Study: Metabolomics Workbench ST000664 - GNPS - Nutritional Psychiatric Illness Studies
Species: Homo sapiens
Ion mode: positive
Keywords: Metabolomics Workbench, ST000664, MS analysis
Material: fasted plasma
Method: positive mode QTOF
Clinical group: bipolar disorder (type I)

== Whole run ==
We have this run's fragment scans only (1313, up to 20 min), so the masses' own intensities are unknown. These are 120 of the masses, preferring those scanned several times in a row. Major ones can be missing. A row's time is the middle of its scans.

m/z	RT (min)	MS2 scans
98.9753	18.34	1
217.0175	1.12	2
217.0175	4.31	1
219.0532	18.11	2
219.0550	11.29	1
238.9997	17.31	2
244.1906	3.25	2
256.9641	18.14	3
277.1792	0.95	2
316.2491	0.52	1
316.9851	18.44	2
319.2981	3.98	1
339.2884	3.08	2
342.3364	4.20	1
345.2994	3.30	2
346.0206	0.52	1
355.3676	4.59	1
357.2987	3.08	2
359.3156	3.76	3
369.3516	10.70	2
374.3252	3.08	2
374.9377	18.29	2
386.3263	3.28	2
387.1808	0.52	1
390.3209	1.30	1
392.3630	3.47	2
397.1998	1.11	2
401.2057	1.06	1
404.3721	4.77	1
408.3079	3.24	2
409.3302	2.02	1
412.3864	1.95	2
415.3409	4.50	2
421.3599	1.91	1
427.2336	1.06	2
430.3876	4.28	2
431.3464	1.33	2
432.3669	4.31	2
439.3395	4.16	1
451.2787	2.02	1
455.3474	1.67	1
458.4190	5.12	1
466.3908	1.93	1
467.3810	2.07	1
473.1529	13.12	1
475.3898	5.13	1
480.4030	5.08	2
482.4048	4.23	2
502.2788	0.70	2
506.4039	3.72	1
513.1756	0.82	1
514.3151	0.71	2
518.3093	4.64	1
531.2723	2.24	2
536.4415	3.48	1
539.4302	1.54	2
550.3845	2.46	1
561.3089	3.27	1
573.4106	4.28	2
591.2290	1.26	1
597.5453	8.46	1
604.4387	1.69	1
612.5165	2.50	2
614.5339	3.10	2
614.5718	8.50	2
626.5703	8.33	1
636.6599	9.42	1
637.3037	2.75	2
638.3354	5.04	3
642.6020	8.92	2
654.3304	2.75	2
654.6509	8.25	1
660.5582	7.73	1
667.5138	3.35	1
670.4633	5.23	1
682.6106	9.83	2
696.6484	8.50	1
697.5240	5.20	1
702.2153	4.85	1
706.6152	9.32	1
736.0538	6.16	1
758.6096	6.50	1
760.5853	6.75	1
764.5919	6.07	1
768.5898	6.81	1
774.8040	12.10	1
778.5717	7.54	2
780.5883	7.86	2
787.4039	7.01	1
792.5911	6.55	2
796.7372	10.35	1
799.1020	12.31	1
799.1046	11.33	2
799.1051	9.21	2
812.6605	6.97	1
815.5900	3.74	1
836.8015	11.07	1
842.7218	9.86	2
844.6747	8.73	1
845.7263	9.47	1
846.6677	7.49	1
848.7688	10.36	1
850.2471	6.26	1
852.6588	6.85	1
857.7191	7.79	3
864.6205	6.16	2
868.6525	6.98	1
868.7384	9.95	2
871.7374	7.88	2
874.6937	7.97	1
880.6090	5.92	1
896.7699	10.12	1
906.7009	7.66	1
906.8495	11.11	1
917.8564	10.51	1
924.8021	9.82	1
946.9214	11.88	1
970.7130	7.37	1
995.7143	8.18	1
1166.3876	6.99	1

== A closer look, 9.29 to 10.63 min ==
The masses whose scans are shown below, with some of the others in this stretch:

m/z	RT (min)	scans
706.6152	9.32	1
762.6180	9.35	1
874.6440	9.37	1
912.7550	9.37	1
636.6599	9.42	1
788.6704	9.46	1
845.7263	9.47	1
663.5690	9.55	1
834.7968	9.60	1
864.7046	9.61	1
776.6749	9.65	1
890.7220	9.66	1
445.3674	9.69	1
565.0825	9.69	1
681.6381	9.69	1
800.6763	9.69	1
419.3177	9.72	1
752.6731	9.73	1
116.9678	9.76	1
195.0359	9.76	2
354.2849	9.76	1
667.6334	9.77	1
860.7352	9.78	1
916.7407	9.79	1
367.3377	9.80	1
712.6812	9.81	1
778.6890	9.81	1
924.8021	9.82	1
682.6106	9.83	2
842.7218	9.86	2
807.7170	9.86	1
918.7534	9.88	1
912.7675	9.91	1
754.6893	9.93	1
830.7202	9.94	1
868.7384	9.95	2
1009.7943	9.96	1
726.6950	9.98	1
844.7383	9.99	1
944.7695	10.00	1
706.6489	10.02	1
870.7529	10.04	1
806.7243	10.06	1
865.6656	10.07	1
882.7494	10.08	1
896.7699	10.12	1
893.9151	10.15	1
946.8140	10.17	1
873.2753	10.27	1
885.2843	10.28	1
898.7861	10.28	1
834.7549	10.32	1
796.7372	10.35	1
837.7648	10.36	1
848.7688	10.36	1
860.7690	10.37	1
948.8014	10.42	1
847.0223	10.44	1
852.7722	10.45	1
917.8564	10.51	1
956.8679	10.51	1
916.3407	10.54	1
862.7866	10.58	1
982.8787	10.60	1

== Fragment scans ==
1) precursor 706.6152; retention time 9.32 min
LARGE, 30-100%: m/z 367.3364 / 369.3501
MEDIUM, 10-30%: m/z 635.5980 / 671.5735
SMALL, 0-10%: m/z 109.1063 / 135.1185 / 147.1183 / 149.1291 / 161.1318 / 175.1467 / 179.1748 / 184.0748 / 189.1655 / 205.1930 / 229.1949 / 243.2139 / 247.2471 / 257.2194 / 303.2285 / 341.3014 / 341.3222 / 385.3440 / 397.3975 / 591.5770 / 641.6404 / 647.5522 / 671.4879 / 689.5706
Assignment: Composition C47H80NO3+; not identified further. Confidence 1.00.
Peaks:
  671.5735: C47H75O2+ (H2O + NH3 lost)
  369.3501: C27H45+
  367.3364: C27H43+

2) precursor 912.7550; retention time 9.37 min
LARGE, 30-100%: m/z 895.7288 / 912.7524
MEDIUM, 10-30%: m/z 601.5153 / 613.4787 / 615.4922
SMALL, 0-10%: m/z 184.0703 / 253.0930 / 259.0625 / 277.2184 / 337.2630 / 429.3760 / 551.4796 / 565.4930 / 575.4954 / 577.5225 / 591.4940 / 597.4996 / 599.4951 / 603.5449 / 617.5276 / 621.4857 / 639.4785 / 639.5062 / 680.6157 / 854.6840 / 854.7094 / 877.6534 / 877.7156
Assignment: Losses from the precursor: NH3 to 895.7288, H2O + NH3 to 877.7156. No confident formula. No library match.

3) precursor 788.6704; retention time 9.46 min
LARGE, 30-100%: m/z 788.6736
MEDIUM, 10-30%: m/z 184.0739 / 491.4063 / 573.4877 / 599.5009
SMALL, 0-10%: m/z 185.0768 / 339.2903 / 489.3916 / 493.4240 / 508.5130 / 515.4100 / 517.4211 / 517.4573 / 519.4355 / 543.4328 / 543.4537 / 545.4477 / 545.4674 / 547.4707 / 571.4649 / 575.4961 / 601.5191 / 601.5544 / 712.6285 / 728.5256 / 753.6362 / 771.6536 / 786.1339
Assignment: Level 3: C49H86O6 | [M+NH4]+ | TG 46:4 or isomer. Sum composition; the individual chains are not resolved.
Peaks:
  788.6736: precursor
  601.5191: C39H69O4+
  573.4877: C37H65O4+
  493.4240: C31H57O4+
  491.4063: C31H55O4+
  489.3916: C31H53O4+

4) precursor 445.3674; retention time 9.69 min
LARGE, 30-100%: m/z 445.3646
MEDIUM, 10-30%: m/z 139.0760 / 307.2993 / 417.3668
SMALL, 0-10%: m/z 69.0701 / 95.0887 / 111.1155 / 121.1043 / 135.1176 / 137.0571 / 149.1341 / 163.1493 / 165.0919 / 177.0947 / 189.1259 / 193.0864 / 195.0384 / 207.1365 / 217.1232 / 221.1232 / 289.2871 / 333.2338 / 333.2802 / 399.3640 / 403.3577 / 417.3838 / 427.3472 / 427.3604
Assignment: Ion formula probably C29H49O3+. Confidence 0.88.
Peaks:
  445.3646: precursor
  427.3604: C29H47O2+ (H2O lost)
  403.3577: C27H47O2+ (C2H2O lost)
  399.3640: C28H47O+ (CH2O2 lost)
  333.2802: C22H37O2+
  307.2993: C21H39O+
  289.2871: C21H37+
  217.1232: C14H17O2+
  193.0864: C11H13O3+
  165.0919: C10H13O2+
  163.1493: C12H19+
  139.0760: C8H11O2+
  135.1176: C10H15+
  69.0701: C5H9+

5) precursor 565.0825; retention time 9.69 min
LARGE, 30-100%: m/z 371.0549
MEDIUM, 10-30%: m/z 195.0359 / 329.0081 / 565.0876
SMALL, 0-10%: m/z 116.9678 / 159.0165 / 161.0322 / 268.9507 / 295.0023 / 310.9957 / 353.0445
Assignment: Formula candidates: C27H22N2O8PS+, score 0.13. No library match.

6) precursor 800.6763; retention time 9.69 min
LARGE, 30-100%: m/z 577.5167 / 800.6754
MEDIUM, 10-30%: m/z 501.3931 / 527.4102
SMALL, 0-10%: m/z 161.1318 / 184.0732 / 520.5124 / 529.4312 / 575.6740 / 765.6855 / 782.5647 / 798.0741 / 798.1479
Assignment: Ion formula probably C50H90NO6+.
Peaks:
  800.6754: precursor
  577.5167: C37H69O4+
  527.4102: C34H55O4+
  501.3931: C32H53O4+
  161.1318: C12H17+

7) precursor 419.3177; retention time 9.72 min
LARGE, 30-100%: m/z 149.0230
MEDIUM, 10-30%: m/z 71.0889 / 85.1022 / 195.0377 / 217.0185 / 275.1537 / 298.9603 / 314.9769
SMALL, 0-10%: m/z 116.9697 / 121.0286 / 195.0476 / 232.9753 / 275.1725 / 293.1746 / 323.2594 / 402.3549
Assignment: Small ions: 85.1022 C6H13+. Formula candidates: C26H43O4+, score 0.09. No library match.

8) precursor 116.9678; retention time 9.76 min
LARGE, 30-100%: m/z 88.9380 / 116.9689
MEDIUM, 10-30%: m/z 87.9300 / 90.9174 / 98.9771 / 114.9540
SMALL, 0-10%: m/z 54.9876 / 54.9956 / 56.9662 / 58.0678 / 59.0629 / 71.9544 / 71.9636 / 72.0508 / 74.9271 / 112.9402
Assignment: Reads as inorganic or metal-containing ion. Confidence 0.80.

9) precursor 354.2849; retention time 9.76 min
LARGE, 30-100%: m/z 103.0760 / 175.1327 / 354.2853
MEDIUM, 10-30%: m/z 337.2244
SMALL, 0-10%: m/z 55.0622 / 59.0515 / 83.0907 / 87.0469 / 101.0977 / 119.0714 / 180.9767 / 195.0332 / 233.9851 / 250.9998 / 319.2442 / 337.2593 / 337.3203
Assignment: Ion formula probably C17H40NO6+. This scan alone may not settle the call. Confidence 0.73.
Ranked candidates for C17H36O6 [M+NH4]+:
  CCCCOCCOCCOCOCCOCCOCCCC 0.26
  other 0.74
Peaks:
  354.2853: precursor
  337.2593: C17H37O6+ (NH3 lost)
  175.1327: C9H19O3+
  119.0714: C5H11O3+
  103.0760: C5H11O2+

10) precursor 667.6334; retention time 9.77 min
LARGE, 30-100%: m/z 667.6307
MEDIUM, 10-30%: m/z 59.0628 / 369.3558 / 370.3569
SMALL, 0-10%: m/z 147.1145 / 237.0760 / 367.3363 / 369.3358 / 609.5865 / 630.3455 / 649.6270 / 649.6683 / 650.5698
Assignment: Ion formula probably C41H83N2O4+. This ion alone may not settle the call.

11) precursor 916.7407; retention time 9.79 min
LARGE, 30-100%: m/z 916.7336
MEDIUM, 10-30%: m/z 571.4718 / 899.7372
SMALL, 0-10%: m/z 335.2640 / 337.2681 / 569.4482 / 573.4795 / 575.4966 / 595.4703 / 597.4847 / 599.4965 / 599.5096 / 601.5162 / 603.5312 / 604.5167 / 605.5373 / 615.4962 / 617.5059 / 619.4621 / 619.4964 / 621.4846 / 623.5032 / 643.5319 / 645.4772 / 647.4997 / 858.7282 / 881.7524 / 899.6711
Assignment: Composition C59H98NO6+; not identified further. Confidence 0.98.
Peaks:
  916.7336: precursor
  858.7282: C57H96NO4+ (C2H2O2 lost)
  647.4997: C43H67O4+
  643.5319: C41H71O5+
  623.5032: C41H67O4+
  621.4846: C41H65O4+
  619.4964: C38H67O6+
  615.4962: C39H67O5+
  603.5312: C39H71O4+
  601.5162: C39H69O4+
  597.4847: C39H65O4+
  595.4703: C39H63O4+
  571.4718: C37H63O4+

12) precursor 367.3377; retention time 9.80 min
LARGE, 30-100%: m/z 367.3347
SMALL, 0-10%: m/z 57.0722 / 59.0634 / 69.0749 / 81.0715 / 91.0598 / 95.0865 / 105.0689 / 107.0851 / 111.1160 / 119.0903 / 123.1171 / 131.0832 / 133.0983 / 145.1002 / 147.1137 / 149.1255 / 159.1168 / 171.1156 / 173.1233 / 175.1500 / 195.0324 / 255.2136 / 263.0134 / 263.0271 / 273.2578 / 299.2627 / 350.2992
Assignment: Ion formula probably C27H43+.

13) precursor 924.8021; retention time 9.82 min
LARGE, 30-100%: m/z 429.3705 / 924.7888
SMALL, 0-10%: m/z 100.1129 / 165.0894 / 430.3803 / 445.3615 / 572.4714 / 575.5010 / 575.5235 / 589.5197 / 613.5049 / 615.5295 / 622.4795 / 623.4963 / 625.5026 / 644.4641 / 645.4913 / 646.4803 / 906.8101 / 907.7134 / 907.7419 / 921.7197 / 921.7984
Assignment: Ion formula probably C59H106NO6+.
Peaks:
  429.3705: C29H49O2+

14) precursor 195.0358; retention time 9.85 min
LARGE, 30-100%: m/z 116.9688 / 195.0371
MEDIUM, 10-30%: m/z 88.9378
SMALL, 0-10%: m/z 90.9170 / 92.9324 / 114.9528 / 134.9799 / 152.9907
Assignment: Reads as inorganic or metal-containing ion. Confidence 0.80.

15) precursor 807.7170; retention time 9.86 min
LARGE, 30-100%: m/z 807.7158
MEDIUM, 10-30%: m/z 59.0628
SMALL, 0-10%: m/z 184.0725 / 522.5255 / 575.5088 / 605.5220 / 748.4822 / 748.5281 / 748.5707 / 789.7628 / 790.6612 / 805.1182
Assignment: Ion formula probably C49H95N2O6+. This ion alone may not settle the call.

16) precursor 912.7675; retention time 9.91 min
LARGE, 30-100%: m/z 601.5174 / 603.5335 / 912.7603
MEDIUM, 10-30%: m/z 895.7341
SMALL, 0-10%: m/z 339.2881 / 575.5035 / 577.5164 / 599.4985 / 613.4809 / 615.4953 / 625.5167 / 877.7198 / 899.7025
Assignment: Ion formula probably C57H102NO7+.
Peaks:
  912.7603: precursor
  895.7341: C57H99O7+ (NH3 lost)
  613.4809: C39H65O5+
  603.5335: C39H71O4+
  601.5174: C39H69O4+
  577.5164: C37H69O4+

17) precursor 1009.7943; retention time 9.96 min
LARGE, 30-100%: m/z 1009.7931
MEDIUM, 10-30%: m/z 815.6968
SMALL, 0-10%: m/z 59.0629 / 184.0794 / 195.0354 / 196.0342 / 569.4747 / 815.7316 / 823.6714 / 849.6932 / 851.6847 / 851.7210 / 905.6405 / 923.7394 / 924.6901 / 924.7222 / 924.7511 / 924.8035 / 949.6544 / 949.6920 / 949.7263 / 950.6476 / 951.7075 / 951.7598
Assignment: Composition C65H105N2O6+; not identified further. This ion alone may not settle the call. Confidence 0.96.
Peaks:
  1009.7931: precursor
  951.7598: C62H99N2O5+ (C3H6O lost)
  949.7263: C63H97O6+ (C2H8N2 lost)
  924.7511: C61H98NO5+ (C4H7NO lost)
  924.7222: C64H94NO3+
  923.7394: C64H95N2O2+
  851.7210: C54H95N2O5+
  851.6847: C53H91N2O6+
  823.6714: C55H87N2O3+
  815.7316: C56H95O3+

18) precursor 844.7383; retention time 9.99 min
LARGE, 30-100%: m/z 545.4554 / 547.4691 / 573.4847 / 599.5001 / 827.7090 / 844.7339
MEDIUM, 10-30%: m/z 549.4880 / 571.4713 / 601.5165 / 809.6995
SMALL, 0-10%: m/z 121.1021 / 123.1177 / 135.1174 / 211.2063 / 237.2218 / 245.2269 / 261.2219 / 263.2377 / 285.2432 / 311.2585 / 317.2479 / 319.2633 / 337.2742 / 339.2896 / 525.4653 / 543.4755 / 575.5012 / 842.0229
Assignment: Level 3: TG 50:4 | C53H94O6 | [M+NH4]+. Only the total of carbons and double bonds is known.
Peaks:
  844.7339: precursor
  827.7090: C53H95O6+ (NH3 lost)
  809.6995: C53H93O5+ (H2O + NH3 lost)
  601.5165: C39H69O4+
  599.5001: C39H67O4+
  575.5012: C37H67O4+
  573.4847: C37H65O4+
  571.4713: C37H63O4+
  549.4880: C35H65O4+
  547.4691: C35H63O4+
  545.4554: C35H61O4+
  337.2742: C21H37O3+
  263.2377: C18H31O+
  261.2219: C18H29O+

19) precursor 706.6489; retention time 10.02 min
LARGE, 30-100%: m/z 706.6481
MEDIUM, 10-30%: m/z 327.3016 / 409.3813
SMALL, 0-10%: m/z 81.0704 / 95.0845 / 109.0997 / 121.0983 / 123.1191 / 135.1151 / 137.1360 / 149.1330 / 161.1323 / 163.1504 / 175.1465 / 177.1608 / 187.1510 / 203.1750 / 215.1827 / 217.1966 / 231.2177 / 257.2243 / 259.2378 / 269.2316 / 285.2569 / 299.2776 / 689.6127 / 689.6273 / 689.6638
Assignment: Ion formula probably C48H84NO2+. This scan alone may not settle the call.

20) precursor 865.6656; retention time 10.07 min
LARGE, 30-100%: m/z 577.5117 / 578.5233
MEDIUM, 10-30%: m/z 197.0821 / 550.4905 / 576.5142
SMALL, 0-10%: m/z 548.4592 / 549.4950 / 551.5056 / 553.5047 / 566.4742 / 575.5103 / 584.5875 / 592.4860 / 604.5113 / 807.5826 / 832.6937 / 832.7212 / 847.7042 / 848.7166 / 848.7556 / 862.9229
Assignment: Comes out with scan 18, and the two masses fit one molecule, C53H94O6, as [M+NH4]+ there and [M+K]+ here. So this ion is probably C53H94KO6+.
Peaks:
  577.5117: C39H70K+
  551.5056: C35H67O4+
  197.0821: C10H13O4+

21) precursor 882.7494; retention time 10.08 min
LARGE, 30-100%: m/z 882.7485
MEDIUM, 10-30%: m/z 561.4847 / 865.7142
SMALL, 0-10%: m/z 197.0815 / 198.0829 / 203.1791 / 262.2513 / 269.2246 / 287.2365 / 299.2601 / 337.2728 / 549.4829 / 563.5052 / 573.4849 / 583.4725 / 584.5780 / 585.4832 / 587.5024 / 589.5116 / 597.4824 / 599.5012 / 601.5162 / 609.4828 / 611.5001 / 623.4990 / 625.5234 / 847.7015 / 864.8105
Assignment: Composition C56H100NO6+; not identified further.

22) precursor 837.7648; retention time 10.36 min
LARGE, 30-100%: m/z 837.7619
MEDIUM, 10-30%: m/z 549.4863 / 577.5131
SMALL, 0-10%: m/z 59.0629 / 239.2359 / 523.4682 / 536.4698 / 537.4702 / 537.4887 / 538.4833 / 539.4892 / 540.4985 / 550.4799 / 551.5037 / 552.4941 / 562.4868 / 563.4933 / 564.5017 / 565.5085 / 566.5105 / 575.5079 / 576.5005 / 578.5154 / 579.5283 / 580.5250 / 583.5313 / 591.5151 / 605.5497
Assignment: Composition C51H101N2O6+; not identified further. This ion alone may not settle the call. Confidence 0.95.
Peaks:
  837.7619: precursor
  583.5313: C36H71O5+
  577.5131: C32H69N2O6+
  566.5105: C35H68NO4+
  564.5017: C35H66NO4+
  551.5037: C35H67O4+
  550.4799: C34H64NO4+
  540.4985: C33H66NO4+
  538.4833: C33H64NO4+
  537.4887: C34H65O4+
  536.4698: C33H62NO4+
  239.2359: C16H31O+

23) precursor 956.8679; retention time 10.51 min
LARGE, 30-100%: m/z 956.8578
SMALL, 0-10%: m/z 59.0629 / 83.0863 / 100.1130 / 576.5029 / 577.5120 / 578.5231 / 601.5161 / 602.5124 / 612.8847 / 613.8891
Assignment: Ion formula probably C61H114NO6+. This scan alone may not settle the call. Confidence 0.75.
Peaks:
  956.8578: precursor
  602.5124: C38H68NO4+
  601.5161: C39H69O4+
  576.5029: C36H66NO4+
  83.0863: C6H11+

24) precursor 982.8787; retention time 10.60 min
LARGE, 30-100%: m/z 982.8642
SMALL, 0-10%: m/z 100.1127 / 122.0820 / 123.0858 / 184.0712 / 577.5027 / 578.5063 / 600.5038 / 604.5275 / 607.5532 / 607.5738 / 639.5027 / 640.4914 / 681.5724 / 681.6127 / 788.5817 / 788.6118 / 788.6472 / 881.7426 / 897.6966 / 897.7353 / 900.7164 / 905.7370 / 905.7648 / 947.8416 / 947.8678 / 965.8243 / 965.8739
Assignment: Ion formula probably C63H116NO6+. Confidence 0.88.
Peaks:
  947.8416: C63H111O5+ (H2O + NH3 lost)
  604.5275: C38H70NO4+
  600.5038: C38H66NO4+

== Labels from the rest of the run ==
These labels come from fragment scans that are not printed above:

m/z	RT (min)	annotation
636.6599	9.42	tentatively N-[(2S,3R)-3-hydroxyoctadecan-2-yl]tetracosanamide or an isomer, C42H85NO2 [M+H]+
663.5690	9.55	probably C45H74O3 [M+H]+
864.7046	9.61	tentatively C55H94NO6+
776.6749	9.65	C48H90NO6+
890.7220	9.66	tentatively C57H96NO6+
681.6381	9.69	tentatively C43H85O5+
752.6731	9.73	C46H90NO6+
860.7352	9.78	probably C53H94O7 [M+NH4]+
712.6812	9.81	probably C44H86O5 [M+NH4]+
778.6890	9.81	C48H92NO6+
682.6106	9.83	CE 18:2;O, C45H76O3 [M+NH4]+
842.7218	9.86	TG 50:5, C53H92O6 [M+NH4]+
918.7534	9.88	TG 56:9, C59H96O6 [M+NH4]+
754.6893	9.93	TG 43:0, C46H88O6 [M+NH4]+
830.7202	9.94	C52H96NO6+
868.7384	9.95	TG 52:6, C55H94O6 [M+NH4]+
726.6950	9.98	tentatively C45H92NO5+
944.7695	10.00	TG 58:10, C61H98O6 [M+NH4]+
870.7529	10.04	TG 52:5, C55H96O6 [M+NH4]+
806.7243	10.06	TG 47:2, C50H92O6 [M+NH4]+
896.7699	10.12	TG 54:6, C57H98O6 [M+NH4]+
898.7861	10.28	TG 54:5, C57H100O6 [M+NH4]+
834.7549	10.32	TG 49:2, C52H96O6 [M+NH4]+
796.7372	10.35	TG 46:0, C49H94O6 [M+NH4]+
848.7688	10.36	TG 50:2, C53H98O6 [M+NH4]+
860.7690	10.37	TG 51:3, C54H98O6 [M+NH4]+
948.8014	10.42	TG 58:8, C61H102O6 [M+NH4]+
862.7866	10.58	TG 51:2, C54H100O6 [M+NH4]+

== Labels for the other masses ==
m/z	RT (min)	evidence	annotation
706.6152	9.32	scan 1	C47H80NO3+
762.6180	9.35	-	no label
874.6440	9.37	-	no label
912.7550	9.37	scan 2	no label
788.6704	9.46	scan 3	tentatively TG 46:4 or an isomer, C49H86O6 [M+NH4]+
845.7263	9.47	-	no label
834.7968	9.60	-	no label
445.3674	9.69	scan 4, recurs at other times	tentatively C29H49O3+ (perhaps background, or a peak's tail)
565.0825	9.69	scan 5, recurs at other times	no label (perhaps background, or a peak's tail)
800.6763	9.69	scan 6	tentatively C50H90NO6+
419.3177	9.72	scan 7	no label
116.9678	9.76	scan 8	probably an inorganic or metal-containing ion
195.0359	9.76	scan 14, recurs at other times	probably an inorganic or metal-containing ion (perhaps background, or a peak's tail)
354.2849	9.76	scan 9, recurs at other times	tentatively C17H40NO6+ (perhaps background, or a peak's tail)
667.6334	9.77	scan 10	tentatively C41H83N2O4+
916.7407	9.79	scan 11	C59H98NO6+
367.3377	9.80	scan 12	tentatively C27H43+
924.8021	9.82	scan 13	tentatively C59H106NO6+
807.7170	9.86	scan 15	tentatively C49H95N2O6+
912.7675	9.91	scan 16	tentatively C57H102NO7+
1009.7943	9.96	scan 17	probably C65H105N2O6+
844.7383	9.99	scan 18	TG 50:4, C53H94O6 [M+NH4]+
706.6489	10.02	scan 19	tentatively C48H84NO2+
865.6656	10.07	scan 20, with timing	probably [M+K]+ of the molecule that gives 844.7383 (TG 50:4)
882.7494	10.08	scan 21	probably C56H100NO6+
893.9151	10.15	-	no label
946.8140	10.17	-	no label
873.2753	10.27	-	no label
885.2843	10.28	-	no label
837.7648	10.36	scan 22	probably C51H101N2O6+
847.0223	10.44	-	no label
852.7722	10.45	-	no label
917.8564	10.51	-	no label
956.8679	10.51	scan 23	tentatively C61H114NO6+
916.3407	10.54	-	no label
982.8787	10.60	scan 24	tentatively C63H116NO6+

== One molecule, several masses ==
- At 9.99 min, 2 masses probably come from one molecule, TG 50:4 (C53H94O6): 844.7383 [M+NH4]+ and 865.6656 [M+K]+.